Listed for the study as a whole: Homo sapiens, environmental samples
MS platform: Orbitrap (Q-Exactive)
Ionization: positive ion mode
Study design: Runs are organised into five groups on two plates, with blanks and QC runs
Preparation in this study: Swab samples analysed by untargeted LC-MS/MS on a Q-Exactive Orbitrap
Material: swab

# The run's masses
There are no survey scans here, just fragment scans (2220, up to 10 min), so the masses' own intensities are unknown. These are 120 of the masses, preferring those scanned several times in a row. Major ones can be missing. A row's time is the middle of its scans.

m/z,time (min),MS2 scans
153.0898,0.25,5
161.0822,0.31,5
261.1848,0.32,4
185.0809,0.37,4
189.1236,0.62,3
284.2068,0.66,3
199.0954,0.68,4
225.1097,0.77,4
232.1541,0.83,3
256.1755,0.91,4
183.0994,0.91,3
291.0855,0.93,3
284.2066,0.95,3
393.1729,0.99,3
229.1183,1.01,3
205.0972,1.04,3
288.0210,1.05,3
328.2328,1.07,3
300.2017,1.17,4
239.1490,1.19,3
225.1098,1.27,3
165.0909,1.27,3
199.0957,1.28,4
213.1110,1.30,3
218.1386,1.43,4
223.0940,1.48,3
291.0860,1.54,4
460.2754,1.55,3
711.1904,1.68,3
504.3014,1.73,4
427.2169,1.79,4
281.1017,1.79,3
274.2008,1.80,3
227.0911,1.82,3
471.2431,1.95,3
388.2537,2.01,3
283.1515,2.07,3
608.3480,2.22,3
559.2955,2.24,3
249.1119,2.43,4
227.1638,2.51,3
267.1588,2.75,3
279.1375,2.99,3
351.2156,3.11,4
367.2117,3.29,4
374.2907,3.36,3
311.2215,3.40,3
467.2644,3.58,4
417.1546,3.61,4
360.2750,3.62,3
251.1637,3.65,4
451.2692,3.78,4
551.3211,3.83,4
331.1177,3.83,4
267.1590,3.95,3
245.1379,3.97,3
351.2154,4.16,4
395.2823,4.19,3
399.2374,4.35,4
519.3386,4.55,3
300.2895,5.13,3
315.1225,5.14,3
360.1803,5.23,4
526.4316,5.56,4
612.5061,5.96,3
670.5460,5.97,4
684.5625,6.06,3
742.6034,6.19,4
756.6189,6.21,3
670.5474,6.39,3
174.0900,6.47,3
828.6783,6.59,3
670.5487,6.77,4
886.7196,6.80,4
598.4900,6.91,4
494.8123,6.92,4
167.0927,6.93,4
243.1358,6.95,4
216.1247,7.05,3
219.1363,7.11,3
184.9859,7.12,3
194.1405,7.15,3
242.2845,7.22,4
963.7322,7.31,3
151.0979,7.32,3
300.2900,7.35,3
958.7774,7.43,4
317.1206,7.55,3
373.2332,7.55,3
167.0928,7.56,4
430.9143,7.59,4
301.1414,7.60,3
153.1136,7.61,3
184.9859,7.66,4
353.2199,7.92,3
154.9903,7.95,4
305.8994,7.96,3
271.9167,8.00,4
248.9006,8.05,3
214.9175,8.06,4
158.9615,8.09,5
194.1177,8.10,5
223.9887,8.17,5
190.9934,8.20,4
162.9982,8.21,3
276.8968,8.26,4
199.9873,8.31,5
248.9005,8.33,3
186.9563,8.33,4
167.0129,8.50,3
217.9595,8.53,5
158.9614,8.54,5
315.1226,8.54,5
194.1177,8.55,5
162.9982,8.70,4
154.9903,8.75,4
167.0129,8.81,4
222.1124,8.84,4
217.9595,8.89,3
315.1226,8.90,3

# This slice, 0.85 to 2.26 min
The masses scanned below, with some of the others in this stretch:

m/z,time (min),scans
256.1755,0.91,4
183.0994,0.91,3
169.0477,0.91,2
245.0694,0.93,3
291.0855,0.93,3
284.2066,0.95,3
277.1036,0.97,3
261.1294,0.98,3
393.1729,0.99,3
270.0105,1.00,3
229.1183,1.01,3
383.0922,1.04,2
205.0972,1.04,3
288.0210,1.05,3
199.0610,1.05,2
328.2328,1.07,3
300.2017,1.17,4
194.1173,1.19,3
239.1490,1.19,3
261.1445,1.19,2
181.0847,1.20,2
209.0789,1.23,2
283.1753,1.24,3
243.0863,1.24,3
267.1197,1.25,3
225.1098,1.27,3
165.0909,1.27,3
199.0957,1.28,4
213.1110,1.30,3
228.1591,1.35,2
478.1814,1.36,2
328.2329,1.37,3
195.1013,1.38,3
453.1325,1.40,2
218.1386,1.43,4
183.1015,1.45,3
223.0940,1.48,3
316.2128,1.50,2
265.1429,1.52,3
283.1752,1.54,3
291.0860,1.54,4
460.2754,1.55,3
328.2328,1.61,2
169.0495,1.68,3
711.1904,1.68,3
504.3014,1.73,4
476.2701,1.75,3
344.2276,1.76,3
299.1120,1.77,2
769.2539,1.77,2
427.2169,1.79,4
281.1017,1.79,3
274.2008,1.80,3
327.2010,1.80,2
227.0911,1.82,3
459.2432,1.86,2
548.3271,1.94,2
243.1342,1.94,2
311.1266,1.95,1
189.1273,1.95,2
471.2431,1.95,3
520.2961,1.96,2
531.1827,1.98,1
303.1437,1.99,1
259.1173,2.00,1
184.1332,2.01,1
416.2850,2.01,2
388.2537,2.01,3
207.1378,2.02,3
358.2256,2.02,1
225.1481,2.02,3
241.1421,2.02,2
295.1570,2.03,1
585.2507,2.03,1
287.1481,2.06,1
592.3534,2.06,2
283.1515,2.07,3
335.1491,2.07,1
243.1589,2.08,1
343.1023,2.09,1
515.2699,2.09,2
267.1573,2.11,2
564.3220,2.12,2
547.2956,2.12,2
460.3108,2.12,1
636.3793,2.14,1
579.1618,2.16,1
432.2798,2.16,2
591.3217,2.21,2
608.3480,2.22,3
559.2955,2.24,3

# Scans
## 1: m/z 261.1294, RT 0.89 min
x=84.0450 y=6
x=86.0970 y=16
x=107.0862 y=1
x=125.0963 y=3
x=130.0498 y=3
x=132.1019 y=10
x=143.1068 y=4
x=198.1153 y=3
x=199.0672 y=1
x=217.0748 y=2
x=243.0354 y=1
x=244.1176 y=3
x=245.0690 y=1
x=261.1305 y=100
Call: Likely inorganic or metal-containing ion. This scan alone may not settle the call. Confidence 0.75.

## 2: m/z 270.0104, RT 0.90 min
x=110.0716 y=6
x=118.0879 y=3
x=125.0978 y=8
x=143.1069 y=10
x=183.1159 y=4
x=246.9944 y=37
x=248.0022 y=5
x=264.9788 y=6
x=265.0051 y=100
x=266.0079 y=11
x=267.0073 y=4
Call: Formula: undetermined. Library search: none.

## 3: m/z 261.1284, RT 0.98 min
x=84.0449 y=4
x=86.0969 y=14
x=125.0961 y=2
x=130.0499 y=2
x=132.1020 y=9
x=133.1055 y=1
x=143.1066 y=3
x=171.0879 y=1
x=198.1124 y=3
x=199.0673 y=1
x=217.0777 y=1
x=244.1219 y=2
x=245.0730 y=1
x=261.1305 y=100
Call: Low-mass fragments fit 143.1066 C8H15O2+, 132.1020 C6H14NO2+, 130.0499 C5H8NO3+, 125.0961 C8H13O+, 86.0969 C5H12N+, 84.0449 C4H6NO+. Possible markers: 86.0969 (leucine or isoleucine immonium), 84.0449 (glutamate or glutamine fragment). Formula: undetermined. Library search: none.

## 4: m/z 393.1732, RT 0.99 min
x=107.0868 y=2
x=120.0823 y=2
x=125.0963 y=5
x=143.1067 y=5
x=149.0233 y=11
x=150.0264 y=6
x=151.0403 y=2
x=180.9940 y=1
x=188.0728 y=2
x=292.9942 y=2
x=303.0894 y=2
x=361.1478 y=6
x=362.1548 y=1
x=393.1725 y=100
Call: Losses from the precursor: CH4O to 361.1478. Low-mass fragments fit 143.1067 C8H15O2+, 125.0963 C8H13O+. Formula: undetermined. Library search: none.

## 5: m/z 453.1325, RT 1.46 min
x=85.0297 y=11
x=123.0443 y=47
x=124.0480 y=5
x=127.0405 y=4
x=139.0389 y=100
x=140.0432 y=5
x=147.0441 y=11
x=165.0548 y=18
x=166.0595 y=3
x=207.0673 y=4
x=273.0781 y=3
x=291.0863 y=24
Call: Low-mass fragments fit 139.0389 C7H7O3+, 123.0443 C7H7O2+. Formula: undetermined. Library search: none.

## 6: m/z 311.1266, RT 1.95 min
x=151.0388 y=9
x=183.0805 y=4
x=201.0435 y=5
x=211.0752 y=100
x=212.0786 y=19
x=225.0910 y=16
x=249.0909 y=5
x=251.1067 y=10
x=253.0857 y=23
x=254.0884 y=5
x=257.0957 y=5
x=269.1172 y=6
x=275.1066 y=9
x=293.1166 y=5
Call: Formula candidates: C19H19O4+, score 0.69; C11H23N2O6S+, score 0.22; C14H20ClN4O2+, score 0.09. Under C19H19O4+: fragments: 293.1166 C19H17O3+, 275.1066 C19H15O2+, 269.1172 C17H17O3+, 257.0957 C19H13O+, 253.0857 C16H13O3+, 251.1067 C17H15O2+, 249.0909 C17H13O2+, 225.0910 C15H13O2+, 211.0752 C14H11O2+, 183.0805 C13H11O+, 151.0388 C8H7O3+. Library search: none.

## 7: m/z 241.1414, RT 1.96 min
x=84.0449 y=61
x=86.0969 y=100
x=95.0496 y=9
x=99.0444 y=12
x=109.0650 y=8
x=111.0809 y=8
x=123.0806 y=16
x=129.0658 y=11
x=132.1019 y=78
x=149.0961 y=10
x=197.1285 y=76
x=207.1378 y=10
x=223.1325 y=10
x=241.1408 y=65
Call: Low-mass fragments fit 149.0961 C10H13O+, 132.1019 C6H14NO2+, 86.0969 C5H12N+. Possible markers: 86.0969 (leucine or isoleucine immonium). Formula: undetermined. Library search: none.

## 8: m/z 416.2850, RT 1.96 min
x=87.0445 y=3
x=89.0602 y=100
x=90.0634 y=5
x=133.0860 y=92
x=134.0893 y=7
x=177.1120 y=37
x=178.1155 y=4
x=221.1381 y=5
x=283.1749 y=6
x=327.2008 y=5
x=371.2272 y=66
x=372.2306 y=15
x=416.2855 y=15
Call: Likely formula C18H38O9 ([M+NH4]+, ion C18H42NO9+). Confidence 0.84. Likely class: Organooxygen compounds.
Fragment ions: 89.0602: C4H9O2+ | 133.0860: C6H13O3+ | 177.1120: C8H17O4+ | 221.1381: C10H21O5+ | 283.1749: C12H27O7+ (loss of C6H15NO2) | 327.2008: C14H31O8+ (loss of C4H11NO) | 371.2272: C16H35O9+ (loss of C2H7N) | 416.2855: precursor
Possible structures for C18H38O9 [M+NH4]+ (probability): 3,6,9,12,15,18,21,24-octaoxahexacosan-1-ol, CCOCCOCCOCCOCCOCCOCCOCCOCCO (41%) | something else (59%)

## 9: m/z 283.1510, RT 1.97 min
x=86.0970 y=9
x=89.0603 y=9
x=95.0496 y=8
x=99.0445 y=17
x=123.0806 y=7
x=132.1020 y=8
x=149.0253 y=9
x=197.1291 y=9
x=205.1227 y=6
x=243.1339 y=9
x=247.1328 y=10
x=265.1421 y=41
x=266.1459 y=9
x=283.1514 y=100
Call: Losses from the precursor: H2O to 265.1421. Low-mass fragments fit 132.1020 C6H14NO2+, 99.0445 C5H7O2+, 89.0603 C4H9O2+, 86.0970 C5H12N+. Possible markers: 89.0603 (polyethylene glycol unit), 86.0970 (leucine or isoleucine immonium). Formula: undetermined. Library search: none.

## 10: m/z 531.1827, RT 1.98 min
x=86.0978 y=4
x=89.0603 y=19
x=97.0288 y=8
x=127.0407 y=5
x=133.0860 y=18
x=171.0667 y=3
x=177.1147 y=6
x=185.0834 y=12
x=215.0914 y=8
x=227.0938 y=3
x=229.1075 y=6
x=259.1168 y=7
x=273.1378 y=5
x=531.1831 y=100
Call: Low-mass fragments fit 171.0667 C9H7N4+, 133.0860 C6H13O3+, 97.0288 C5H5O2+, 89.0603 C4H9O2+. Possible markers: 133.0860 (polyethylene glycol unit), 89.0603 (polyethylene glycol unit). Formula: undetermined. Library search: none.

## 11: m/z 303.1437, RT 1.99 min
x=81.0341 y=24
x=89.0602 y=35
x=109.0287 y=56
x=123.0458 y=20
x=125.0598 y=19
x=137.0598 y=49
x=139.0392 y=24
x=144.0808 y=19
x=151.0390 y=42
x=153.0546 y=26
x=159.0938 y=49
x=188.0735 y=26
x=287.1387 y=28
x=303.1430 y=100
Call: Low-mass fragments fit 153.0546 C8H9O3+, 144.0808 C10H10N+, 139.0392 C7H7O3+, 125.0598 C7H9O2+, 109.0287 C6H5O2+, 89.0602 C4H9O2+, 81.0341 C5H5O+. Possible markers: 89.0602 (polyethylene glycol unit). Formula: undetermined. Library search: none.

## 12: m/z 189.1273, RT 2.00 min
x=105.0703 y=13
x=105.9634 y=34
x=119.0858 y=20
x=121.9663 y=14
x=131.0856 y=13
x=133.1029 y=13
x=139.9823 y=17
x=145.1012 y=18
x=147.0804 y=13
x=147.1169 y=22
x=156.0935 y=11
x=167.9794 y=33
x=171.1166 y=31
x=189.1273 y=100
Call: Composition C13H17O+; not identified further.

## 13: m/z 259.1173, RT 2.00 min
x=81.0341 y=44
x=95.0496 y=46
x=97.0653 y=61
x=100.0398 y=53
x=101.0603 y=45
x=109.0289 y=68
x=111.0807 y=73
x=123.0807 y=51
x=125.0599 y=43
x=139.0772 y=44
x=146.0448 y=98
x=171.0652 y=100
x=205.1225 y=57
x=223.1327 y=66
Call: Losses from the precursor: C6H10O5 to 97.0653. Low-mass fragments fit 125.0599 C7H9O2+, 123.0807 C8H11O+, 111.0807 C7H11O+, 109.0289 C6H5O2+, 101.0603 C5H9O2+, 100.0398 C4H6NO2+, 97.0653 C6H9O+, 95.0496 C6H7O+, 81.0341 C5H5O+. Formula: undetermined. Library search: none.

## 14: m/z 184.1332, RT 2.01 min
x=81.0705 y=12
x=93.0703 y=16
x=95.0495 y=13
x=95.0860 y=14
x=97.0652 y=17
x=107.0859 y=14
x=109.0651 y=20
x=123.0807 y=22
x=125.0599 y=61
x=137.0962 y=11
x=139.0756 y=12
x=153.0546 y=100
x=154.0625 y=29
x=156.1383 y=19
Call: Likely formula C10H14O2 ([M+NH4]+, ion C10H18NO2+). Confidence 0.94.
Fragment ions: 81.0705: C6H9+ (loss of C4H9NO2) | 93.0703: C7H9+ (loss of C3H9NO2) | 95.0495: C6H7O+ (loss of C4H11NO) | 95.0860: C7H11+ (loss of C3H7NO2) | 97.0652: C6H9O+ (loss of C4H9NO) | 107.0859: C8H11+ (loss of C2H7NO2) | 109.0651: C7H9O+ (loss of C3H9NO) | 123.0807: C8H11O+ (loss of C2H7NO) | 125.0599: C7H9O2+ (loss of C3H9N) | 137.0962: C9H13O+ (loss of CH5NO) | 139.0756: C8H11O2+ (loss of C2H7N) | 156.1383: C9H18NO+ (loss of CO)

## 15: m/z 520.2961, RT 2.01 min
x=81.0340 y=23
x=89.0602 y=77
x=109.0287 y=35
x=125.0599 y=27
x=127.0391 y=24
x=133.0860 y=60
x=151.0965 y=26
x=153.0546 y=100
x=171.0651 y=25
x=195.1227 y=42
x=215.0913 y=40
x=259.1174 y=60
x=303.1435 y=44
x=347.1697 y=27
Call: Likely formula C21H42O13 ([M+NH4]+, ion C21H46NO13+). Confidence 0.81. Likely class: Organooxygen compounds.
Fragment ions: 81.0340: C5H5O+ | 89.0602: C4H9O2+ | 109.0287: C6H5O2+ | 125.0599: C7H9O2+ | 127.0391: C6H7O3+ | 133.0860: C6H13O3+ | 151.0965: C6H15O4+ | 153.0546: C8H9O3+ | 171.0651: C8H11O4+ | 195.1227: C8H19O5+ | 215.0913: C10H15O5+ | 259.1174: C12H19O6+

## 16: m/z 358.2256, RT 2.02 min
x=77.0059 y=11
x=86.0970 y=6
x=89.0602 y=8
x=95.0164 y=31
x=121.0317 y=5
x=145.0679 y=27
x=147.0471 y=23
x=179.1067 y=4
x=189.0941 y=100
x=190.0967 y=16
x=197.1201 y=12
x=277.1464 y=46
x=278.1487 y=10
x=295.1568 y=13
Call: Low-mass fragments fit 89.0602 C4H9O2+, 86.0970 C5H12N+. Formula: undetermined. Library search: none.

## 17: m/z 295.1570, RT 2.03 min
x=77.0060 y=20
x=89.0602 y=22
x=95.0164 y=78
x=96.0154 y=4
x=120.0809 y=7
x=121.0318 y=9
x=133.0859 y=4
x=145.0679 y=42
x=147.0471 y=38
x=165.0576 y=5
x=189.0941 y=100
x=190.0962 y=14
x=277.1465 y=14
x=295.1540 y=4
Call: Losses from the precursor: H2O to 277.1465. Formula candidates: C13H27O5S+, score 0.90. Top candidate: [M+H]+ of C13H26O5S. Under C13H27O5S+: peaks explained: 277.1465 C13H25O4S+, 189.0941 C9H17O2S+, 165.0576 C6H13O3S+, 147.0471 C6H11O2S+, 145.0679 C7H13OS+, 133.0859 C6H13O3+, 121.0318 C4H9O2S+, 95.0164 C2H7O2S+, 89.0602 C4H9O2+, 77.0060 C2H5OS+. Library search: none.

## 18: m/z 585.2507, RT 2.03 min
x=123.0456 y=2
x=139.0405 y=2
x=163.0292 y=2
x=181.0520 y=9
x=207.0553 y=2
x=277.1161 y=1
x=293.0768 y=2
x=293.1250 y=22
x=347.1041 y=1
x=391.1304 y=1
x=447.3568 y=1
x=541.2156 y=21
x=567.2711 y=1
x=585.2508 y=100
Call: Best ion formula, uncertain: C23H46KO14+. Another ion of the same compound would help confirm this.

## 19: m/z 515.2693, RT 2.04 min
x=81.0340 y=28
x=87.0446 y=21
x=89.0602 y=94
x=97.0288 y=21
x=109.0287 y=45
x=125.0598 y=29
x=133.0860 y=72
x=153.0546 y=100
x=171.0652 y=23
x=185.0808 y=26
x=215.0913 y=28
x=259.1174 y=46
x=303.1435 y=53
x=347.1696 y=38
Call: Best ion formula, uncertain: C22H43O13+. Confidence 0.56.
Fragment ions: 81.0340: C5H5O+ | 87.0446: C4H7O2+ | 89.0602: C4H9O2+ | 97.0288: C5H5O2+ | 109.0287: C6H5O2+ | 125.0598: C7H9O2+ | 133.0860: C6H13O3+ | 153.0546: C8H9O3+ | 171.0652: C8H11O4+ | 185.0808: C9H13O4+ | 215.0913: C10H15O5+ | 259.1174: C12H19O6+

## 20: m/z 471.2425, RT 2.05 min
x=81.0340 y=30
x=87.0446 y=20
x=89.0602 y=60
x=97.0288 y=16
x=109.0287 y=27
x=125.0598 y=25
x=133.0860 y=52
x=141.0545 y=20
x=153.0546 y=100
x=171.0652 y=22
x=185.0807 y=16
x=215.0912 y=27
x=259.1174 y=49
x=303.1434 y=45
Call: Likely formula C20H38O12 ([M+H]+, ion C20H39O12+). Confidence 0.77.
Fragment ions: 81.0340: C5H5O+ | 87.0446: C4H7O2+ | 89.0602: C4H9O2+ | 97.0288: C5H5O2+ | 109.0287: C6H5O2+ | 125.0598: C7H9O2+ | 133.0860: C6H13O3+ | 141.0545: C7H9O3+ | 153.0546: C8H9O3+ | 171.0652: C8H11O4+ | 185.0807: C9H13O4+ | 215.0912: C10H15O5+ | 259.1174: C12H19O6+

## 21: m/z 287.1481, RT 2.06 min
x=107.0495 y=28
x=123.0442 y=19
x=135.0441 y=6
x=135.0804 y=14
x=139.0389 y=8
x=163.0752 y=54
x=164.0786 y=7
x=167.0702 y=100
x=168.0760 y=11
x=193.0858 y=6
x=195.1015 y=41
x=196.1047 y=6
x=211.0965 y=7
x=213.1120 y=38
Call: Likely formula C14H22O6 ([M+H]+, ion C14H23O6+). Confidence 0.88.
Fragment ions: 107.0495: C7H7O+ (loss of C7H16O5) | 123.0442: C7H7O2+ (loss of C7H16O4) | 135.0441: C8H7O2+ | 135.0804: C9H11O+ (loss of C5H12O5) | 139.0389: C7H7O3+ (loss of C7H16O3) | 167.0702: C9H11O3+ (loss of C5H12O3) | 193.0858: C11H13O3+ | 195.1015: C11H15O3+ (loss of C3H8O3) | 211.0965: C11H15O4+ (loss of C3H8O2) | 213.1120: C11H17O4+ (loss of C3H6O2)
Possible structures for C14H22O6 [M+H]+ (probability): COc1cc(CCCO)cc(OC)c1OC(CO)CO (14%) | something else (86%)

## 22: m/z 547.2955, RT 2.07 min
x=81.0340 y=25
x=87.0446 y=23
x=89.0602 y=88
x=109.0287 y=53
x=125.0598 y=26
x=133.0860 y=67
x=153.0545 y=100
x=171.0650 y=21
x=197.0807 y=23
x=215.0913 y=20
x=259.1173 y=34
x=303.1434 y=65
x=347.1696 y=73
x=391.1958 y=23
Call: Best ion formula, uncertain: C23H47O14+. Another ion of the same compound would help confirm this. Confidence 0.76.
Fragment ions: 81.0340: C5H5O+ | 87.0446: C4H7O2+ | 89.0602: C4H9O2+ | 109.0287: C6H5O2+ | 125.0598: C7H9O2+ | 133.0860: C6H13O3+ | 153.0545: C8H9O3+ | 171.0650: C8H11O4+ | 197.0807: C10H13O4+ | 215.0913: C10H15O5+ | 259.1173: C12H19O6+

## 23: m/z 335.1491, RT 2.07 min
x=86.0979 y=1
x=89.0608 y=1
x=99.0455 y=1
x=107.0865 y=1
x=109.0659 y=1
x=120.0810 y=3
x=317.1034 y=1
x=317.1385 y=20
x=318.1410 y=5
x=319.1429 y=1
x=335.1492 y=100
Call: Losses from the precursor: H2O to 317.1385. Low-mass fragments fit 120.0810 C8H10N+. Formula: undetermined. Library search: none.

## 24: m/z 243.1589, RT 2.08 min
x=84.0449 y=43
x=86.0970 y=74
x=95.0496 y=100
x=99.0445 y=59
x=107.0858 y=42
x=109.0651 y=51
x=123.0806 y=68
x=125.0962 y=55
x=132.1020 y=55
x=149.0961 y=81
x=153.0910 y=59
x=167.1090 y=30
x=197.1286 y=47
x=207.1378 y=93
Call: Losses from the precursor: 2 H2O to 207.1378. Low-mass fragments fit 125.0962 C8H13O+, 123.0806 C8H11O+, 109.0651 C7H9O+, 107.0858 C8H11+, 99.0445 C5H7O2+, 95.0496 C6H7O+, 86.0970 C5H12N+. Possible markers: 86.0970 (leucine or isoleucine immonium). Formula: undetermined. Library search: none.

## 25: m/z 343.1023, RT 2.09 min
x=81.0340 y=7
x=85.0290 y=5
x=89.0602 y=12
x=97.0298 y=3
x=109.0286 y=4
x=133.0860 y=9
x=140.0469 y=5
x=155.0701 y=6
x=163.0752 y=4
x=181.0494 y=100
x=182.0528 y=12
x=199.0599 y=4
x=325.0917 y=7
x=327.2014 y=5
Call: Tentatively COc1cc(C(=O)OCC2OC(O)C(O)C(O)C2O)cc(OC)c1O or a related isomer (C15H20O10, [M+H-H2O]+). Confidence 0.51.
Fragment ions: 81.0340: C5H5O+ | 85.0290: C4H5O2+ | 89.0602: C4H9O2+ | 109.0286: C6H5O2+ | 133.0860: C6H13O3+ | 155.0701: C8H11O3+ (loss of C7H8O6) | 163.0752: C10H11O2+ (loss of C5H8O7) | 181.0494: C9H9O4+ (loss of C6H10O5) | 325.0917: C15H17O8+ (loss of H2O)
Possible structures for C15H20O10 [M+H-H2O]+ (probability): COc1cc(C(=O)OCC2OC(O)C(O)C(O)C2O)cc(OC)c1O (38%) | Benzoic acid + 1O, 2MeO, O-Hex, COc1cc(C(=O)OC2OC(CO)C(O)C(O)C2O)cc(OC)c1O (9%) | something else (53%)

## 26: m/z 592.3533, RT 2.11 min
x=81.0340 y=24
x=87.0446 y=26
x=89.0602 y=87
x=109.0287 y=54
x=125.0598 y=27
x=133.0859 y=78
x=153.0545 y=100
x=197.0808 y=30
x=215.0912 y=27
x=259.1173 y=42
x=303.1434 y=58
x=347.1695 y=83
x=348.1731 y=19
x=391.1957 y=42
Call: Likely formula C25H50O14 ([M+NH4]+, ion C25H54NO14+). Confidence 0.80.
Fragment ions: 81.0340: C5H5O+ | 87.0446: C4H7O2+ | 89.0602: C4H9O2+ | 109.0287: C6H5O2+ | 125.0598: C7H9O2+ | 133.0859: C6H13O3+ | 153.0545: C8H9O3+ | 197.0808: C10H13O4+ | 215.0912: C10H15O5+ | 259.1173: C12H19O6+ | 303.1434: C14H23O7+

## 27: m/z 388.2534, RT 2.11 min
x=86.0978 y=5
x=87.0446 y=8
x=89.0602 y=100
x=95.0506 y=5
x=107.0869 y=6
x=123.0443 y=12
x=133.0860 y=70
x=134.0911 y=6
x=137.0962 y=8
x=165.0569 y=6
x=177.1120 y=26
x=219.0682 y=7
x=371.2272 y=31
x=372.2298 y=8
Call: [M+NH4]+ of C16H34O9, probably Octaethylene glycol, OCCOCCOCCOCCOCCOCCOCCOCCO. Confidence 0.87.
Fragment ions: 87.0446: C4H7O2+ | 89.0602: C4H9O2+ (piece *CCOCCO) | 123.0443: C7H7O2+ | 133.0860: C6H13O3+ (piece *CCOCCOCCO) | 137.0962: C9H13O+ | 177.1120: C8H17O4+ (piece *CCOCCOCCOCCO) | 371.2272: C16H35O9+ (loss of NH3)
Possible structures for C16H34O9 [M+NH4]+ (probability): Octaethylene glycol, OCCOCCOCCOCCOCCOCCOCCOCCO (87%) | something else (13%)

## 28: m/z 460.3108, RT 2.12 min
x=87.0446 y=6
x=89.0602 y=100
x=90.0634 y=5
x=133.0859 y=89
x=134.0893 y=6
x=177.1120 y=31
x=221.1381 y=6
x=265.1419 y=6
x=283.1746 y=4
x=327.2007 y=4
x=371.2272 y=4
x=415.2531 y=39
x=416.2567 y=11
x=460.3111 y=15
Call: Tentatively PEG-10EO, CCOCCOCCOCCOCCOCCOCCOCCOCCOCCO (C20H42O10, [M+NH4]+). Confidence 0.55.
Fragment ions: 87.0446: C4H7O2+ | 89.0602: C4H9O2+ | 133.0859: C6H13O3+ | 177.1120: C8H17O4+ | 221.1381: C10H21O5+ | 415.2531: C18H39O10+ (loss of C2H7N) | 460.3111: precursor
Possible structures for C20H42O10 [M+NH4]+ (probability): PEG-10EO, CCOCCOCCOCCOCCOCCOCCOCCOCCOCCO (55%) | something else (45%)

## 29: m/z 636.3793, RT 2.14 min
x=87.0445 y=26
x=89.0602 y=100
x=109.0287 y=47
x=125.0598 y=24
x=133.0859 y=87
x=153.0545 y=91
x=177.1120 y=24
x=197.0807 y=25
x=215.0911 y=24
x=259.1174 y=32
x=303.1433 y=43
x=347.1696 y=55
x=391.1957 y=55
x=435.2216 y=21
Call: Best ion formula, uncertain: C27H58NO15+. The call may need more than this one scan. Confidence 0.61.
Fragment ions: 87.0445: C4H7O2+ | 89.0602: C4H9O2+ | 109.0287: C6H5O2+ | 125.0598: C7H9O2+ | 133.0859: C6H13O3+ | 153.0545: C8H9O3+ | 177.1120: C8H17O4+ | 197.0807: C10H13O4+ | 215.0911: C10H15O5+ | 259.1174: C12H19O6+ | 303.1433: C14H23O7+ | 347.1696: C16H27O8+
Possible structures for C27H54O15 [M+NH4]+ (probability): O=C(O)CCOCCOCCOCCOCCOCCOCCOCCOCCOCCOCCOCCOCCO (7%) | COC(=O)COCCOCCOCCOCCOCCOCCOCCOCCOCCOCCOCCOCCO (7%) | something else (86%)

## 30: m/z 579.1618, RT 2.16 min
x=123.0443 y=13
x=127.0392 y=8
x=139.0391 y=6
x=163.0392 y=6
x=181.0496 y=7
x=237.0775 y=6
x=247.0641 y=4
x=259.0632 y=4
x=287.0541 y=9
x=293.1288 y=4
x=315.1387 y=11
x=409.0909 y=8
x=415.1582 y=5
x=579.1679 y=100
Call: Low-mass fragments fit 139.0391 C7H7O3+, 127.0392 C6H7O3+, 123.0443 C7H7O2+. Formula: undetermined. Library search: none.

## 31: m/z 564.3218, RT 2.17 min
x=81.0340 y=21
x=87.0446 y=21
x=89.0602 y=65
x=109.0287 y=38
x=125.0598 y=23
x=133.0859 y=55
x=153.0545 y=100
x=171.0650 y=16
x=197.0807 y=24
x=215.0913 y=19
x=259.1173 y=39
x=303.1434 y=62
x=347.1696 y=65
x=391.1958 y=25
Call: Likely formula C23H46O14 ([M+NH4]+, ion C23H50NO14+). Confidence 0.77.
Fragment ions: 81.0340: C5H5O+ | 87.0446: C4H7O2+ | 89.0602: C4H9O2+ | 109.0287: C6H5O2+ | 125.0598: C7H9O2+ | 133.0859: C6H13O3+ | 153.0545: C8H9O3+ | 171.0650: C8H11O4+ | 197.0807: C10H13O4+ | 215.0913: C10H15O5+ | 259.1173: C12H19O6+ | 303.1434: C14H23O7+

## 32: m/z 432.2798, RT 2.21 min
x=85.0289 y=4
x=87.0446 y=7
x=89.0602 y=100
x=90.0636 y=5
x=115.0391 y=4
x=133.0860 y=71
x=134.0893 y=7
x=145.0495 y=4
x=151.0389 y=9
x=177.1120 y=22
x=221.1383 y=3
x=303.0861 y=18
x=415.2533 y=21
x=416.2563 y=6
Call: [M+NH4]+ of C18H38O10, probably Nonaethylene glycol, OCCOCCOCCOCCOCCOCCOCCOCCOCCO. Confidence 0.86. Likely class: Organooxygen compounds.
Fragment ions: 85.0289: C4H5O2+ | 87.0446: C4H7O2+ | 89.0602: C4H9O2+ (piece *CCOCCO) | 133.0860: C6H13O3+ (piece *CCOCCOCCO) | 151.0389: C8H7O3+ | 177.1120: C8H17O4+ (piece *CCOCCOCCOCCO) | 415.2533: C18H39O10+ (loss of NH3)
Possible structures for C18H38O10 [M+NH4]+ (probability): Nonaethylene glycol, OCCOCCOCCOCCOCCOCCOCCOCCOCCO (86%) | something else (14%)

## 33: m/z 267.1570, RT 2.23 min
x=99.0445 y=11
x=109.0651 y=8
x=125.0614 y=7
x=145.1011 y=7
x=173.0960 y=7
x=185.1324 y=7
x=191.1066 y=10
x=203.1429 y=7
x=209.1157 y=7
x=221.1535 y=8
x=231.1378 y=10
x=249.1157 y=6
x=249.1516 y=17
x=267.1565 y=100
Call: Best ion formula, uncertain: C13H24NaO4+. The call may need more than this one scan.

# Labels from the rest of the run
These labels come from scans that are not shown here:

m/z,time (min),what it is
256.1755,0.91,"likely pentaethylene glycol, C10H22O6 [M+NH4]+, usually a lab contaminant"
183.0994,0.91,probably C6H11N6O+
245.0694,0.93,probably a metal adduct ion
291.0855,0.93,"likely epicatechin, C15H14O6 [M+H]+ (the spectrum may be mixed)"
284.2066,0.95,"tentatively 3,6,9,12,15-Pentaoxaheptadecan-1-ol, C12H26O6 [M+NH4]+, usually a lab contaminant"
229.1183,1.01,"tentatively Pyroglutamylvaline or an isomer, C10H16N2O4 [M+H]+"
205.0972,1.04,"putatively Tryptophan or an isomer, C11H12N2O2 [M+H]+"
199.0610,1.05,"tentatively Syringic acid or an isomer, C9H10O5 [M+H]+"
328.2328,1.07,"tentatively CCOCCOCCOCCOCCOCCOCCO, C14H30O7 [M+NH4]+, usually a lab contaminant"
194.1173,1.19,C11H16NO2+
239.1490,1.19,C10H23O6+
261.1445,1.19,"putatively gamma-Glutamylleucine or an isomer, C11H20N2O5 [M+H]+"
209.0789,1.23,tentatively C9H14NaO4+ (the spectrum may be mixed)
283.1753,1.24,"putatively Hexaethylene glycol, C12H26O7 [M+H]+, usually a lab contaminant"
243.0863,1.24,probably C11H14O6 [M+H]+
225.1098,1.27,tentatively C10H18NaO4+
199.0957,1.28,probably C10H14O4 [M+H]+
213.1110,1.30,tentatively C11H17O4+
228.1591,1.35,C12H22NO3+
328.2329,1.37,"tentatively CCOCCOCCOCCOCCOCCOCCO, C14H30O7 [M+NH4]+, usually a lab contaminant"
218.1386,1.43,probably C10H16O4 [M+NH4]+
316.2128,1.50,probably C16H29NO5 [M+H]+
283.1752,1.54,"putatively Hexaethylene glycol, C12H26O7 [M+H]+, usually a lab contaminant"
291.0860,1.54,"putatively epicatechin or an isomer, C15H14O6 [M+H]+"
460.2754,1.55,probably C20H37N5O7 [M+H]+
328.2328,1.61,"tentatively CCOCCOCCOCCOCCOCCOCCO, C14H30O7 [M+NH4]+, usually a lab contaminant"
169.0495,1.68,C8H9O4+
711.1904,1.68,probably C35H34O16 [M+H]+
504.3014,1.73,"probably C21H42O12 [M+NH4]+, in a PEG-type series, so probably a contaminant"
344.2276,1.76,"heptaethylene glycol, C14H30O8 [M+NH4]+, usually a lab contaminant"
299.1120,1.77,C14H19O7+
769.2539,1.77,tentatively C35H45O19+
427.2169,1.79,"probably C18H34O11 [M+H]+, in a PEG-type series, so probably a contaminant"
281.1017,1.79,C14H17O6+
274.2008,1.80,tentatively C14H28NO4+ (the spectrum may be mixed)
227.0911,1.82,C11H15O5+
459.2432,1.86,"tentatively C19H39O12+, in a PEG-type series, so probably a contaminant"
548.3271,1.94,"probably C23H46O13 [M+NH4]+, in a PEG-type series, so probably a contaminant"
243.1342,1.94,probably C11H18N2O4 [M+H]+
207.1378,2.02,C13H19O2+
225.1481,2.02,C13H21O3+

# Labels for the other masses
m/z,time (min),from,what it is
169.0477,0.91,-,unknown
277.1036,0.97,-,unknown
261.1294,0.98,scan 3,unknown
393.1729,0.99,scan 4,unknown
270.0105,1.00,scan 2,unknown
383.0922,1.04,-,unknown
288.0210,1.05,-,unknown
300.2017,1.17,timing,"probably [M+NH4]+ of the molecule that gives 283.1753 (putatively Hexaethylene glycol), usually a lab contaminant"
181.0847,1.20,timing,probably [M+H-H2O]+ of the molecule that gives 199.0957 (C10H14O4)
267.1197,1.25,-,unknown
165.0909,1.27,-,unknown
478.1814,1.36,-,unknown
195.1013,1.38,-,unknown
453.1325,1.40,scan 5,unknown
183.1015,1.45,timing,probably [M+H-H2O]+ of the molecule that gives 218.1386 (C10H16O4)
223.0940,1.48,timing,probably [M+Na]+ of the molecule that gives 218.1386 (C10H16O4)
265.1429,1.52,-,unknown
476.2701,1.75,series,"likely a PEG-type polymer or detergent, in a series with steps of C2H4O"
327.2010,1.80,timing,"probably [M+H]+ of the molecule that gives 344.2276 (heptaethylene glycol), usually a lab contaminant"
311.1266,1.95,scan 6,unknown
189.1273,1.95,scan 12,probably C13H17O+
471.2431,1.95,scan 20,"probably C20H38O12 [M+H]+, in a PEG-type series, so probably a contaminant"
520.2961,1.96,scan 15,"probably C21H42O13 [M+NH4]+, in a PEG-type series, so probably a contaminant"
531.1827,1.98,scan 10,unknown
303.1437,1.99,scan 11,unknown
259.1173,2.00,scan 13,unknown
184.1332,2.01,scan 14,probably C10H14O2 [M+NH4]+
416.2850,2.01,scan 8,"probably C18H38O9 [M+NH4]+, in a PEG-type series, so probably a contaminant"
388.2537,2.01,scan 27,"likely Octaethylene glycol, C16H34O9 [M+NH4]+, usually a lab contaminant"
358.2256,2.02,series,"likely a PEG-type polymer or detergent, in a series with steps of C2H4O"
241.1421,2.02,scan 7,unknown
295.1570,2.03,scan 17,unknown
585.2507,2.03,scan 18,tentatively C23H46KO14+
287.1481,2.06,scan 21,probably C14H22O6 [M+H]+
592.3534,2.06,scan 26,"probably C25H50O14 [M+NH4]+, in a PEG-type series, so probably a contaminant"
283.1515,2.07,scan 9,unknown
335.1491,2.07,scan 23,unknown
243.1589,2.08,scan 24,unknown
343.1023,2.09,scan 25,"tentatively COc1cc(C(=O)OCC2OC(O)C(O)C(O)C2O)cc(OC)c1O or an isomer, C15H20O10 [M+H-H2O]+"
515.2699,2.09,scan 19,"tentatively C22H43O13+, in a PEG-type series, so probably a contaminant"
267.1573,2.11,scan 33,tentatively C13H24NaO4+
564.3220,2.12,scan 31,"probably C23H46O14 [M+NH4]+, in a PEG-type series, so probably a contaminant"
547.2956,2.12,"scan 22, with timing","probably [M+H]+ of the molecule that gives 564.3220 (C23H46O14), in a PEG-type series, so probably a contaminant"
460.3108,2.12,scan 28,"tentatively PEG-10EO, C20H42O10 [M+NH4]+, usually a lab contaminant"
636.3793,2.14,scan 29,"tentatively C27H58NO15+, in a PEG-type series, so probably a contaminant"
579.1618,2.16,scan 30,unknown
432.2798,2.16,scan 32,"likely Nonaethylene glycol, C18H38O10 [M+NH4]+, usually a lab contaminant"
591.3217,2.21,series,"likely a PEG-type polymer or detergent, in a series with steps of C2H4O"
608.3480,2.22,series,"likely a PEG-type polymer or detergent, in a series with steps of C2H4O"
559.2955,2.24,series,"likely a PEG-type polymer or detergent, in a series with steps of C2H4O"

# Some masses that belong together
- At 1.24 min, 2 masses probably come from one molecule, putatively Hexaethylene glycol (C12H26O7), usually a lab contaminant: 283.1753 [M+H]+ and 300.2017 [M+NH4]+.
- At 1.28 min, 2 masses probably come from one molecule, C10H14O4: 199.0957 [M+H]+ and 181.0847 [M+H-H2O]+.
- At 1.43 min, 3 masses probably come from one molecule, C10H16O4: 218.1386 [M+NH4]+, 223.0940 [M+Na]+ and 183.1015 [M+H-H2O]+.
- At 1.76 min, 2 masses probably come from one molecule, heptaethylene glycol (C14H30O8), usually a lab contaminant: 344.2276 [M+NH4]+ and 327.2010 [M+H]+.
- At 2.12 min, 2 masses probably come from one molecule, C23H46O14, in a PEG-type series, so probably a contaminant: 564.3220 [M+NH4]+ and 547.2956 [M+H]+.